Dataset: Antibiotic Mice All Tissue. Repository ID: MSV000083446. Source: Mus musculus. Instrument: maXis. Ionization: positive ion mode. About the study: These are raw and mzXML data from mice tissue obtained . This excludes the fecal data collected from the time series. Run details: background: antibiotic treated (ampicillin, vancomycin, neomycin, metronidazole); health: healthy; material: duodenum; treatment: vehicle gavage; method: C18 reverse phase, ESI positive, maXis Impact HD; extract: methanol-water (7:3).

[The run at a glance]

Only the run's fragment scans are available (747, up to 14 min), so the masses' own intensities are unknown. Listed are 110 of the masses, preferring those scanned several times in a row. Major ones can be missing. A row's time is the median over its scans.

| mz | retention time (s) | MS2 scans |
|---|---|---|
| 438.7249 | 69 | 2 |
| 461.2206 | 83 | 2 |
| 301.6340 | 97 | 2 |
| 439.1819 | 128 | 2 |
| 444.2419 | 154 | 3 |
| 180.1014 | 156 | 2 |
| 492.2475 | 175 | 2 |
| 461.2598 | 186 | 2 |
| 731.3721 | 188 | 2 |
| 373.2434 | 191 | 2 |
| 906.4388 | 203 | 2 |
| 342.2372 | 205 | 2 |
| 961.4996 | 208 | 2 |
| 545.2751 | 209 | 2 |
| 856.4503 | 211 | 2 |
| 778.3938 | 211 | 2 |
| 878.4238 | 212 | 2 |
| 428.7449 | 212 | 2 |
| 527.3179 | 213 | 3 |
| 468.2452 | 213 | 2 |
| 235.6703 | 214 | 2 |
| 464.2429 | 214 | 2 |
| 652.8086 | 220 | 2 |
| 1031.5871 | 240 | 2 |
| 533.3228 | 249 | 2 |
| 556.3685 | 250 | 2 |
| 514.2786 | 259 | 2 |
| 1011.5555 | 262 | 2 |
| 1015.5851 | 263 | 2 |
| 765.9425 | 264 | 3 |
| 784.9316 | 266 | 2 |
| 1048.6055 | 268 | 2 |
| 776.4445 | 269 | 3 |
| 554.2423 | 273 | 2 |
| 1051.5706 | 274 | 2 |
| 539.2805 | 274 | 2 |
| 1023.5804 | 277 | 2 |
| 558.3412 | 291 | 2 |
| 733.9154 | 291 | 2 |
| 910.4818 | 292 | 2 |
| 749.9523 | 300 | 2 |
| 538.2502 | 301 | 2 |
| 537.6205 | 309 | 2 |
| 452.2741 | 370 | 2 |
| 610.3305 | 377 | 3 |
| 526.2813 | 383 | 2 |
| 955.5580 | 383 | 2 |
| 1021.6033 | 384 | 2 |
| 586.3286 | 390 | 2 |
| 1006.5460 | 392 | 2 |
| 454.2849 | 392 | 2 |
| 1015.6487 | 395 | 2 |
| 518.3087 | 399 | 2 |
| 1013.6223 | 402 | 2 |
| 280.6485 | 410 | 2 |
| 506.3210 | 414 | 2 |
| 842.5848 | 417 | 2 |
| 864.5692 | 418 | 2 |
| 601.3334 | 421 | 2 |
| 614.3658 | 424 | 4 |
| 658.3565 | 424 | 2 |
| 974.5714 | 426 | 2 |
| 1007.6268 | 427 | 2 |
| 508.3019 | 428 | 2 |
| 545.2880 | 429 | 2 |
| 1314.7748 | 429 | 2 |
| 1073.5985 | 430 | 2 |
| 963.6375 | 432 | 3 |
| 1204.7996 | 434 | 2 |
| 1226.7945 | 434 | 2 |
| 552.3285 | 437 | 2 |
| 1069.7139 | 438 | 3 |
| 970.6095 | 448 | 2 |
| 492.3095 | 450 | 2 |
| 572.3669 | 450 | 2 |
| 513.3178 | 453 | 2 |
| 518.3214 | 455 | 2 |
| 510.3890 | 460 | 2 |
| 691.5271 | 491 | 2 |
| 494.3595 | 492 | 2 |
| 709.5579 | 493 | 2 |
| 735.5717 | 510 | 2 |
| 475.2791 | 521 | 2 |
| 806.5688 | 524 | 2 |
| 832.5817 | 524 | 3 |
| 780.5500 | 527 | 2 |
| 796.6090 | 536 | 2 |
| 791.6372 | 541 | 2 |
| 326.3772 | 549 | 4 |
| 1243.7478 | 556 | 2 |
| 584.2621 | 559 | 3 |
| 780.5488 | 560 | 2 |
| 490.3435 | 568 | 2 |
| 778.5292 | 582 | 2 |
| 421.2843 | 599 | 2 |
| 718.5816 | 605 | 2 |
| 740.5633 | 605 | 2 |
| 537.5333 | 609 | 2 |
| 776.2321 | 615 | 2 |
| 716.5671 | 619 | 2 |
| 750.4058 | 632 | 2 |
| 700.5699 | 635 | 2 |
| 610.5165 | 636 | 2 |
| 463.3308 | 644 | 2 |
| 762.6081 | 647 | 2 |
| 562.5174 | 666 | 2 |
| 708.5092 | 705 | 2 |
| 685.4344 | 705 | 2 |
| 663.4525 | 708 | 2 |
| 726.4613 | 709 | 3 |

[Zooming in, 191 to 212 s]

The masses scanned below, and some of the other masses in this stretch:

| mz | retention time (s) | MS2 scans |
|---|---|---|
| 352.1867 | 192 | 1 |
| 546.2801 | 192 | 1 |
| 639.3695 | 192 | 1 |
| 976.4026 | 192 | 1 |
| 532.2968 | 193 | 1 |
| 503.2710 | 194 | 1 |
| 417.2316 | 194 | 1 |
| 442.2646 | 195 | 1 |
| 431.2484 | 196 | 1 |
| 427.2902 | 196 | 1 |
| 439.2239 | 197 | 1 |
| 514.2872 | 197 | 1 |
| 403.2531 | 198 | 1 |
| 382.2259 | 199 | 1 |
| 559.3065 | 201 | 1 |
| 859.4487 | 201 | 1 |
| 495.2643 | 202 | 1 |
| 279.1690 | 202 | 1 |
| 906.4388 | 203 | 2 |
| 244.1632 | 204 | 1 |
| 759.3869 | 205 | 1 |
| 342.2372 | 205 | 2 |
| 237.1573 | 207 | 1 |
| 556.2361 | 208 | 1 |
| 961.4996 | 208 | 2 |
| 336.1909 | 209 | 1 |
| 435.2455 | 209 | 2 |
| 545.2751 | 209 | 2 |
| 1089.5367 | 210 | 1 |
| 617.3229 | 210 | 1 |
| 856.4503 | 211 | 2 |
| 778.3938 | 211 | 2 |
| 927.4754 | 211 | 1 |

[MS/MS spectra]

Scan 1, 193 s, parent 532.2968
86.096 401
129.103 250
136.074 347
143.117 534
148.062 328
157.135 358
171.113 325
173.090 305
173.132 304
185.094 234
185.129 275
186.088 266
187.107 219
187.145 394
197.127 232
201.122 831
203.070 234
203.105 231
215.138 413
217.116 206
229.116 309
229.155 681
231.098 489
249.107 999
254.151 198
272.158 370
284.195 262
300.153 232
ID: C23H42N5O9+; most likely C23H41N5O9 as [M+H]+. No structure assigned. This scan alone may not settle the call. Estimated probability 0.86.
Peak formulas, by exact mass:
  86.096: C5H12N+
  129.103: C6H13N2O+
  143.117: C7H15N2O+
  148.062: C6H6N5+
  171.113: C8H15N2O2+
  173.132: C13H17+
  185.129: C9H17N2O2+
  187.107: C8H15N2O3+
  201.122: C9H17N2O3+
  203.070: C12H11O3+
  203.105: C13H15O2+
  215.138: C10H19N2O3+
  229.116: C10H17N2O4+
  229.155: C11H21N2O3+
  231.098: C9H15N2O5+
  249.107: C9H17N2O6+
  272.158: C12H22N3O4+
  300.153: C13H22N3O5+

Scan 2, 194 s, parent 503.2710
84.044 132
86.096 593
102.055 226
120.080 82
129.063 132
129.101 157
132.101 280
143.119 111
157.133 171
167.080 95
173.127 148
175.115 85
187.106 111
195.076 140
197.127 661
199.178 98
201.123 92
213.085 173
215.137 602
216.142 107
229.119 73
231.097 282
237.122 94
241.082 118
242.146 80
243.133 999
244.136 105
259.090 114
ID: [M+H]+ of C22H38N4O9; a weak lead is CC(C)CC(N)C(=O)NC(CCC(=O)O)C(=O)NC(CCC(=O)O)C(=O)NC(CC(C)C)C(=O)O or something close to it. Estimated probability 0.52. Likely class: Polypeptides.
Chance of each structure for C22H38N4O9 [M+H]+:
  CC(C)CC(N)C(=O)NC(CCC(=O)O)C(=O)NC(CCC(=O)O)C(=O)NC(CC(C)C)C(=O)O (0.34)
  not listed (0.66)
Peak formulas, by exact mass:
  84.044: C4H6NO+
  86.096: C5H12N+
  102.055: C4H8NO2+
  120.080: C8H10N+
  129.101: C6H13N2O+
  132.101: C6H14NO2+
  143.119: C7H15N2O+
  157.133: C8H17N2O+
  167.080: C8H11N2O2+
  173.127: C8H17N2O2+
  187.106: C8H15N2O3+
  195.076: C9H11N2O3+
  197.127: C10H17N2O2+
  201.123: C9H17N2O3+
  213.085: C9H13N2O4+
  215.137: C10H19N2O3+
  229.119: C10H17N2O4+
  231.097: C9H15N2O5+
  237.122: C12H17N2O3+
  241.082: C10H13N2O5+
  243.133: C11H19N2O4+
  259.090: C10H15N2O6+

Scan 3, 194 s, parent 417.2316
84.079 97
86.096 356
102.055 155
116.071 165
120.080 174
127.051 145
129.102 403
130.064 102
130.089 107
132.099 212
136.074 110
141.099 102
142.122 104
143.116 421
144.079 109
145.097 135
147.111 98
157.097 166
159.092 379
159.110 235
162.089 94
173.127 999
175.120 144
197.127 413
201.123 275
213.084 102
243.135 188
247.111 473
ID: By mass alone: 116.071 C5H10NO2+, 102.055 C4H8NO2+, 86.096 C5H12N+. No formula scored well. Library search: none.

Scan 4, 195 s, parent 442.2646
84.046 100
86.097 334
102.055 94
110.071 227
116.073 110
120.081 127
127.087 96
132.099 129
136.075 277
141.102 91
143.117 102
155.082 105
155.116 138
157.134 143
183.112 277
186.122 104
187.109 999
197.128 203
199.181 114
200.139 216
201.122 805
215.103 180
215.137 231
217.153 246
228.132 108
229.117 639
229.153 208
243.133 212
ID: By mass alone: 157.134 C8H17N2O+, 120.081 C8H10N+, 102.055 C4H8NO2+, 86.097 C5H12N+. No formula scored well. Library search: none.

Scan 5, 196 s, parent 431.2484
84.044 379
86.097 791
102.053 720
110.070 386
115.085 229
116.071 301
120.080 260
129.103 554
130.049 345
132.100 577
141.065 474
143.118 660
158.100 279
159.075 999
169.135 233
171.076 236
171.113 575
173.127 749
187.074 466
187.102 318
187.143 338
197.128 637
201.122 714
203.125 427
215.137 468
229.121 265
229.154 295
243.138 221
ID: C19H35N4O7+; most likely C19H34N4O7 as [M+H]+. No structure assigned. This scan alone may not settle the call. Estimated probability 0.72.
Peak formulas, by exact mass:
  84.044: C4H6NO+
  86.097: C5H12N+
  110.070: C5H8N3+
  115.085: C5H11N2O+
  116.071: C5H10NO2+
  120.080: C8H10N+
  129.103: C6H13N2O+
  130.049: C5H8NO3+
  141.065: C6H9N2O2+
  143.118: C7H15N2O+
  159.075: C6H11N2O3+
  171.076: C7H11N2O3+
  171.113: C8H15N2O2+
  173.127: C8H17N2O2+
  187.074: C12H11O2+
  187.143: C9H19N2O2+
  197.128: C10H17N2O2+
  201.122: C9H17N2O3+
  215.137: C10H19N2O3+
  229.121: C15H17O2+
  229.154: C11H21N2O3+
  243.138: C16H19O2+

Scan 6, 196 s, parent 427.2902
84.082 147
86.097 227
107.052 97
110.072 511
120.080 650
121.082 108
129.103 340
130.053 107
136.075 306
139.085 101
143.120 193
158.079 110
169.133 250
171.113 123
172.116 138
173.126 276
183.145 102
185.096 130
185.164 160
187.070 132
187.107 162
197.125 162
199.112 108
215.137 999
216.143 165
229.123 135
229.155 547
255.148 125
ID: By mass alone: 129.103 C6H13N2O+, 86.097 C5H12N+, 84.082 C5H10N+. No formula scored well. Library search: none.

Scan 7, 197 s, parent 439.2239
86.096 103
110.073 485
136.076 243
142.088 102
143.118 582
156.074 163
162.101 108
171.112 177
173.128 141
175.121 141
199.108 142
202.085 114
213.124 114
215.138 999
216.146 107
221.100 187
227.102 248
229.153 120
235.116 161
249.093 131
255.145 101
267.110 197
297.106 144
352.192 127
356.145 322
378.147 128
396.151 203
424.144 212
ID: By mass alone: 143.118 C7H15N2O+, 86.096 C5H12N+. No formula scored well. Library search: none.

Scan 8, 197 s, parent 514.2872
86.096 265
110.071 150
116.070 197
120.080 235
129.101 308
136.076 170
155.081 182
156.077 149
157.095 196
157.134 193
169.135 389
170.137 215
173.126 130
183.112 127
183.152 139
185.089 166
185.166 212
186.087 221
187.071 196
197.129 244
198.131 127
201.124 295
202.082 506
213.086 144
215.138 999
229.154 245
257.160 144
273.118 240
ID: By mass alone: 169.135 C9H17N2O+, 136.076 C8H10NO+, 120.080 C8H10N+, 116.070 C5H10NO2+, 86.096 C5H12N+. No formula scored well. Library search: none.

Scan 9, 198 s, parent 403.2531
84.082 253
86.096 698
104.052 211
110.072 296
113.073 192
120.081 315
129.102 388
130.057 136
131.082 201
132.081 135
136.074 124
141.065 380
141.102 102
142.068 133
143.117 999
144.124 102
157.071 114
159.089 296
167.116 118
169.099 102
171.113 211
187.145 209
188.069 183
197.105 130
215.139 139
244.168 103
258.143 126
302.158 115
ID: C18H35N4O6+; most likely C18H34N4O6 as [M+H]+. No structure assigned. This scan alone may not settle the call. Estimated probability 0.86.
Peak formulas, by exact mass:
  84.082: C5H10N+
  86.096: C5H12N+
  110.072: C5H8N3+
  120.081: C8H10N+
  129.102: C6H13N2O+
  131.082: C5H11N2O2+
  132.081: C9H10N+
  141.065: C6H9N2O2+
  141.102: C7H13N2O+
  143.117: C7H15N2O+
  157.071: C5H9N4O2+
  167.116: C9H15N2O+
  171.113: C8H15N2O2+
  187.145: C9H19N2O2+
  188.069: C11H10NO2+
  197.105: C13H13N2+
  215.139: C10H19N2O3+
  244.168: C16H22NO+
  258.143: C11H20N3O4+
  302.158: C14H24NO6+

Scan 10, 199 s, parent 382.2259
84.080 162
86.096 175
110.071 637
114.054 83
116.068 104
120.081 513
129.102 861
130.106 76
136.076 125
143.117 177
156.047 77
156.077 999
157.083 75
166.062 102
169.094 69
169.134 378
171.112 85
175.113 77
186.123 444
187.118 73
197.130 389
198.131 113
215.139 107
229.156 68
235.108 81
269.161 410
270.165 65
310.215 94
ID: By mass alone: 169.134 C9H17N2O+, 120.081 C8H10N+, 86.096 C5H12N+, 84.080 C5H10N+. No formula scored well. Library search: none.

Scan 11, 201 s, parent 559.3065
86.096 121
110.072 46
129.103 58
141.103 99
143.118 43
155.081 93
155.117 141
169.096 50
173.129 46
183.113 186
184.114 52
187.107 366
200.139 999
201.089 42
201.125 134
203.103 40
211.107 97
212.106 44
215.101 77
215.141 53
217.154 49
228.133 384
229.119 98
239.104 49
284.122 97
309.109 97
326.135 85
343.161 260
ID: C24H43N6O9+; most likely C24H42N6O9 as [M+H]+. No structure assigned. Estimated probability 0.90.
Chance of each structure for C24H42N6O9 [M+H]+:
  CC(C)CC(NC(=O)C(N)CC(N)=O)C(=O)NC(CC(=O)O)C(=O)NC(C(=O)NC(C(=O)O)C(C)C)C(C)C (in silico) (0.15)
  not listed (0.85)
Peak formulas, by exact mass:
  86.096: C5H12N+
  129.103: C6H13N2O+
  141.103: C7H13N2O+
  143.118: C7H15N2O+
  155.081: C7H11N2O2+
  155.117: C8H15N2O+
  169.096: C8H13N2O2+
  173.129: C8H17N2O2+
  183.113: C9H15N2O2+
  187.107: C8H15N2O3+
  200.139: C9H18N3O2+
  211.107: C10H15N2O3+
  212.106: C14H14NO+
  217.154: C10H21N2O3+
  228.133: C10H18N3O3+
  284.122: C12H18N3O5+
  309.109: C14H17N2O6+
  326.135: C14H20N3O6+
  343.161: C14H23N4O6+

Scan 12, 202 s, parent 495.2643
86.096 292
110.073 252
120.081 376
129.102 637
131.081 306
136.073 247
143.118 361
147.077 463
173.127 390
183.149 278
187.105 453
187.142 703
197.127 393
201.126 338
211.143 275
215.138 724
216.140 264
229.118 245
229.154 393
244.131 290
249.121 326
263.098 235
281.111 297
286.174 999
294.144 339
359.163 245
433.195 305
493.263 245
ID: By mass alone: 143.118 C7H15N2O+, 120.081 C8H10N+, 86.096 C5H12N+. No formula scored well. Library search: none.

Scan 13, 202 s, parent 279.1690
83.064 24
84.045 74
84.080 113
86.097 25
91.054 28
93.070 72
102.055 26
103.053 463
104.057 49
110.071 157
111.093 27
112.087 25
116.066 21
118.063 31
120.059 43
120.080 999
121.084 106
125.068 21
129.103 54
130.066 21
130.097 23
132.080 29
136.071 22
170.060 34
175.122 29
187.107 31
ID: [M+H]+ of C15H22N2O3; a weak lead is 2-[[(2S)-2-amino-3-phenylpropanoyl]amino]hexanoic acid, CCCCC(NC(=O)C(N)Cc1ccccc1)C(=O)O or something close to it. Estimated probability 0.52.
Peak formulas, by exact mass:
  84.045: C4H6NO+
  84.080: C5H10N+
  93.070: C7H9+
  103.053: C8H7+
  120.080: C8H10N+
  129.103: C6H13N2O+

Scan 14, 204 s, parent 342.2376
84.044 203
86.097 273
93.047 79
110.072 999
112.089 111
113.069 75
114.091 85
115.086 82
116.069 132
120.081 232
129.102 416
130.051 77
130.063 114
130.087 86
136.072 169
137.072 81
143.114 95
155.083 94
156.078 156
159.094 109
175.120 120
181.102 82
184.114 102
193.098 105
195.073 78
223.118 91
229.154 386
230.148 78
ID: By mass alone: 120.081 C8H10N+, 115.086 C5H11N2O+, 86.097 C5H12N+, 84.044 C4H6NO+. Tentative formulas, best first: C17H32N3O4+, score 0.16. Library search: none.

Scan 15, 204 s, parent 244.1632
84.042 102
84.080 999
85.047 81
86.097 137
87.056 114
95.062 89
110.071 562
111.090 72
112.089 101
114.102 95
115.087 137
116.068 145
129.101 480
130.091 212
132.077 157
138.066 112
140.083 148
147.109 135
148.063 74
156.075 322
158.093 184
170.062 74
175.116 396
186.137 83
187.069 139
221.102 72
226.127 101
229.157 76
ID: By mass alone: 86.097 C5H12N+, 84.080 C5H10N+. No formula scored well. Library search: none.

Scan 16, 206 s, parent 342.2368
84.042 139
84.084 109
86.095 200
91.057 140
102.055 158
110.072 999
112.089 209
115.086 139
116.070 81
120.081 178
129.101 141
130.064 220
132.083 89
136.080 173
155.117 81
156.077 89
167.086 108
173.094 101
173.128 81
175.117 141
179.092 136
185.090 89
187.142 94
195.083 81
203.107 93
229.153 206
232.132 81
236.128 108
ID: By mass alone: 120.081 C8H10N+, 116.070 C5H10NO2+, 115.086 C5H11N2O+, 102.055 C4H8NO2+, 86.095 C5H12N+. No formula scored well. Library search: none.

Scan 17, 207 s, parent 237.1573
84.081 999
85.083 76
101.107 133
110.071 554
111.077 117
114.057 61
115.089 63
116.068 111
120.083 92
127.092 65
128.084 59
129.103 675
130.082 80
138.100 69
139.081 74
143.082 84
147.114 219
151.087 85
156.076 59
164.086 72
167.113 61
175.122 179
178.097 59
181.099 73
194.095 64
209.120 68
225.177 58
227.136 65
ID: By mass alone: 101.107 C5H13N2+, 84.081 C5H10N+. Tentative formulas, best first: C13H21N2O2+, score 0.12. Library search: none.

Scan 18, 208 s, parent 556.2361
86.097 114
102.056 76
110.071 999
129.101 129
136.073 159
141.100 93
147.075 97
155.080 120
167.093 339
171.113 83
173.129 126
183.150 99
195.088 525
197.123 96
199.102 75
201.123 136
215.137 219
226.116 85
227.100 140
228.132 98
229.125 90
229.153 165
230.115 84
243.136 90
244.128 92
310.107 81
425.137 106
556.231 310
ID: Tentative composition C25H35N5NaO8+. This ion alone may not settle the call. Estimated probability 0.71.
Peak formulas, by exact mass:
  86.097: C5H12N+
  102.056: C4H8NO2+
  110.071: C5H8N3+
  136.073: C6H11NNaO+
  141.100: C5H14N2NaO+
  155.080: C7H11N2O2+
  167.093: C7H11N4O+
  183.150: C10H19N2O+
  197.123: C5H17N4O4+
  199.102: C4H15N4O5+
  201.123: C9H17N2O3+
  229.125: C7H18N4NaO3+
  310.107: C18H16NO4+
  556.231: C25H35N5NaO8+ (precursor)

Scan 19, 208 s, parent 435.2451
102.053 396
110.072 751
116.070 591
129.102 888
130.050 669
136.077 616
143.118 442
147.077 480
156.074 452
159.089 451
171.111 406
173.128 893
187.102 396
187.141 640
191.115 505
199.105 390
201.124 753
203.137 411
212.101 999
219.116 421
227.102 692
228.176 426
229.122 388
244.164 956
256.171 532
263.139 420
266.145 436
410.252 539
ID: By mass alone: 130.050 C5H8NO3+, 116.070 C5H10NO2+. No formula scored well. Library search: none.

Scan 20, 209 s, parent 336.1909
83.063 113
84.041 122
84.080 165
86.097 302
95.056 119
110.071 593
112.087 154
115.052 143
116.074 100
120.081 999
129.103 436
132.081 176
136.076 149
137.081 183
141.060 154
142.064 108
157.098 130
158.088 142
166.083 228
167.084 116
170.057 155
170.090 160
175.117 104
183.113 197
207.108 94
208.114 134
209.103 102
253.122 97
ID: C17H26N3O4+; most likely C17H25N3O4 as [M+H]+. No structure assigned. This scan alone may not settle the call. Estimated probability 0.74.
Chance of each structure for C17H25N3O4 [M+H]+:
  Phe-Gly-Leu, CC(C)CC(NC(=O)CNC(=O)C(N)Cc1ccccc1)C(=O)O (0.08)
  Phe-Gly-Ile, CCC(C)C(NC(=O)CNC(=O)C(N)Cc1ccccc1)C(=O)O (0.07)
  Gly-Phe-Leu, CC(C)CC(NC(=O)C(Cc1ccccc1)NC(=O)CN)C(=O)O (0.06)
  Phe-Ile-Gly, CCC(C)C(NC(=O)C(N)Cc1ccccc1)C(=O)NCC(=O)O (0.03)
  not listed (0.76)
Peak formulas, by exact mass:
  84.080: C5H10N+
  86.097: C5H12N+
  110.071: C5H8N3+
  112.087: C5H10N3+
  120.081: C8H10N+
  129.103: C6H13N2O+
  132.081: C9H10N+
  136.076: C8H10NO+
  137.081: C5H13O4+
  142.064: C10H8N+
  166.083: C4H12N3O4+
  167.084: C13H11+
  183.113: C9H15N2O2+

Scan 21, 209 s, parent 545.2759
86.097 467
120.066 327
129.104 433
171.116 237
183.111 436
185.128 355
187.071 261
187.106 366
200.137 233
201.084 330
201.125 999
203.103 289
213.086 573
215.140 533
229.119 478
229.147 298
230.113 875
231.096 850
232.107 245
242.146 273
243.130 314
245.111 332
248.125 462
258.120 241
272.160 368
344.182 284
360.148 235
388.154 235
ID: By mass alone: 120.066 C4H10NO3+, 86.097 C5H12N+. No formula scored well. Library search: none.

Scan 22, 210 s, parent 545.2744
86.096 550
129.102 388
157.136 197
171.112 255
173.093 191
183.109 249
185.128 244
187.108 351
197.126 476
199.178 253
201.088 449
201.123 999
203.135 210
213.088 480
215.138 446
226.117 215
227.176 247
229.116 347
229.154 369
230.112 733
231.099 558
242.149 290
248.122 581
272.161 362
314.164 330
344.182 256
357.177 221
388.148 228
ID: By mass alone: 86.096 C5H12N+. No formula scored well. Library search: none.

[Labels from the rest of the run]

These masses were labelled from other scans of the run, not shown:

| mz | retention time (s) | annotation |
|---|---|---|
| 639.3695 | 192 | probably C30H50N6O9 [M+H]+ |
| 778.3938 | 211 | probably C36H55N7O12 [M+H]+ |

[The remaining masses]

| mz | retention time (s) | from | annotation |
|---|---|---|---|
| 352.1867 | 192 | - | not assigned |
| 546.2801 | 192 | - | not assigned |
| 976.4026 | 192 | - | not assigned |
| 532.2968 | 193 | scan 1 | probably C23H41N5O9 [M+H]+ |
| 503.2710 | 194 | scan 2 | tentatively CC(C)CC(N)C(=O)NC(CCC(=O)O)C(=O)NC(CCC(=O)O)C(=O)NC(CC(C)C)C(=O)O or an isomer, C22H38N4O9 [M+H]+ |
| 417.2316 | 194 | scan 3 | not assigned |
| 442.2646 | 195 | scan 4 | not assigned |
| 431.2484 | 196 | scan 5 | probably C19H34N4O7 [M+H]+ |
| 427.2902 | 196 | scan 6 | not assigned |
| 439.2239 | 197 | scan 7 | not assigned |
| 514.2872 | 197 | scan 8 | not assigned |
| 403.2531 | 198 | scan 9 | probably C18H34N4O6 [M+H]+ |
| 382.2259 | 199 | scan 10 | not assigned |
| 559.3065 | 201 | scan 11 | probably C24H42N6O9 [M+H]+ |
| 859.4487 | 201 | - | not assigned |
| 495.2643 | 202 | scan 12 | not assigned |
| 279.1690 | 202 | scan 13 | tentatively 2-[[(2S)-2-amino-3-phenylpropanoyl]amino]hexanoic acid or an isomer, C15H22N2O3 [M+H]+ |
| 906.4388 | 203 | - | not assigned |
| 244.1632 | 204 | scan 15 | not assigned |
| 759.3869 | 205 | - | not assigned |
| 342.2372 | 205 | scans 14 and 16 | not assigned |
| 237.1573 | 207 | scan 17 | not assigned |
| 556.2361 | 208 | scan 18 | tentatively C25H35N5NaO8+ |
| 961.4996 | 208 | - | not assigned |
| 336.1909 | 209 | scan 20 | probably C17H25N3O4 [M+H]+ |
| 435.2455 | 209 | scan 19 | not assigned |
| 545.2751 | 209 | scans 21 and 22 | not assigned |
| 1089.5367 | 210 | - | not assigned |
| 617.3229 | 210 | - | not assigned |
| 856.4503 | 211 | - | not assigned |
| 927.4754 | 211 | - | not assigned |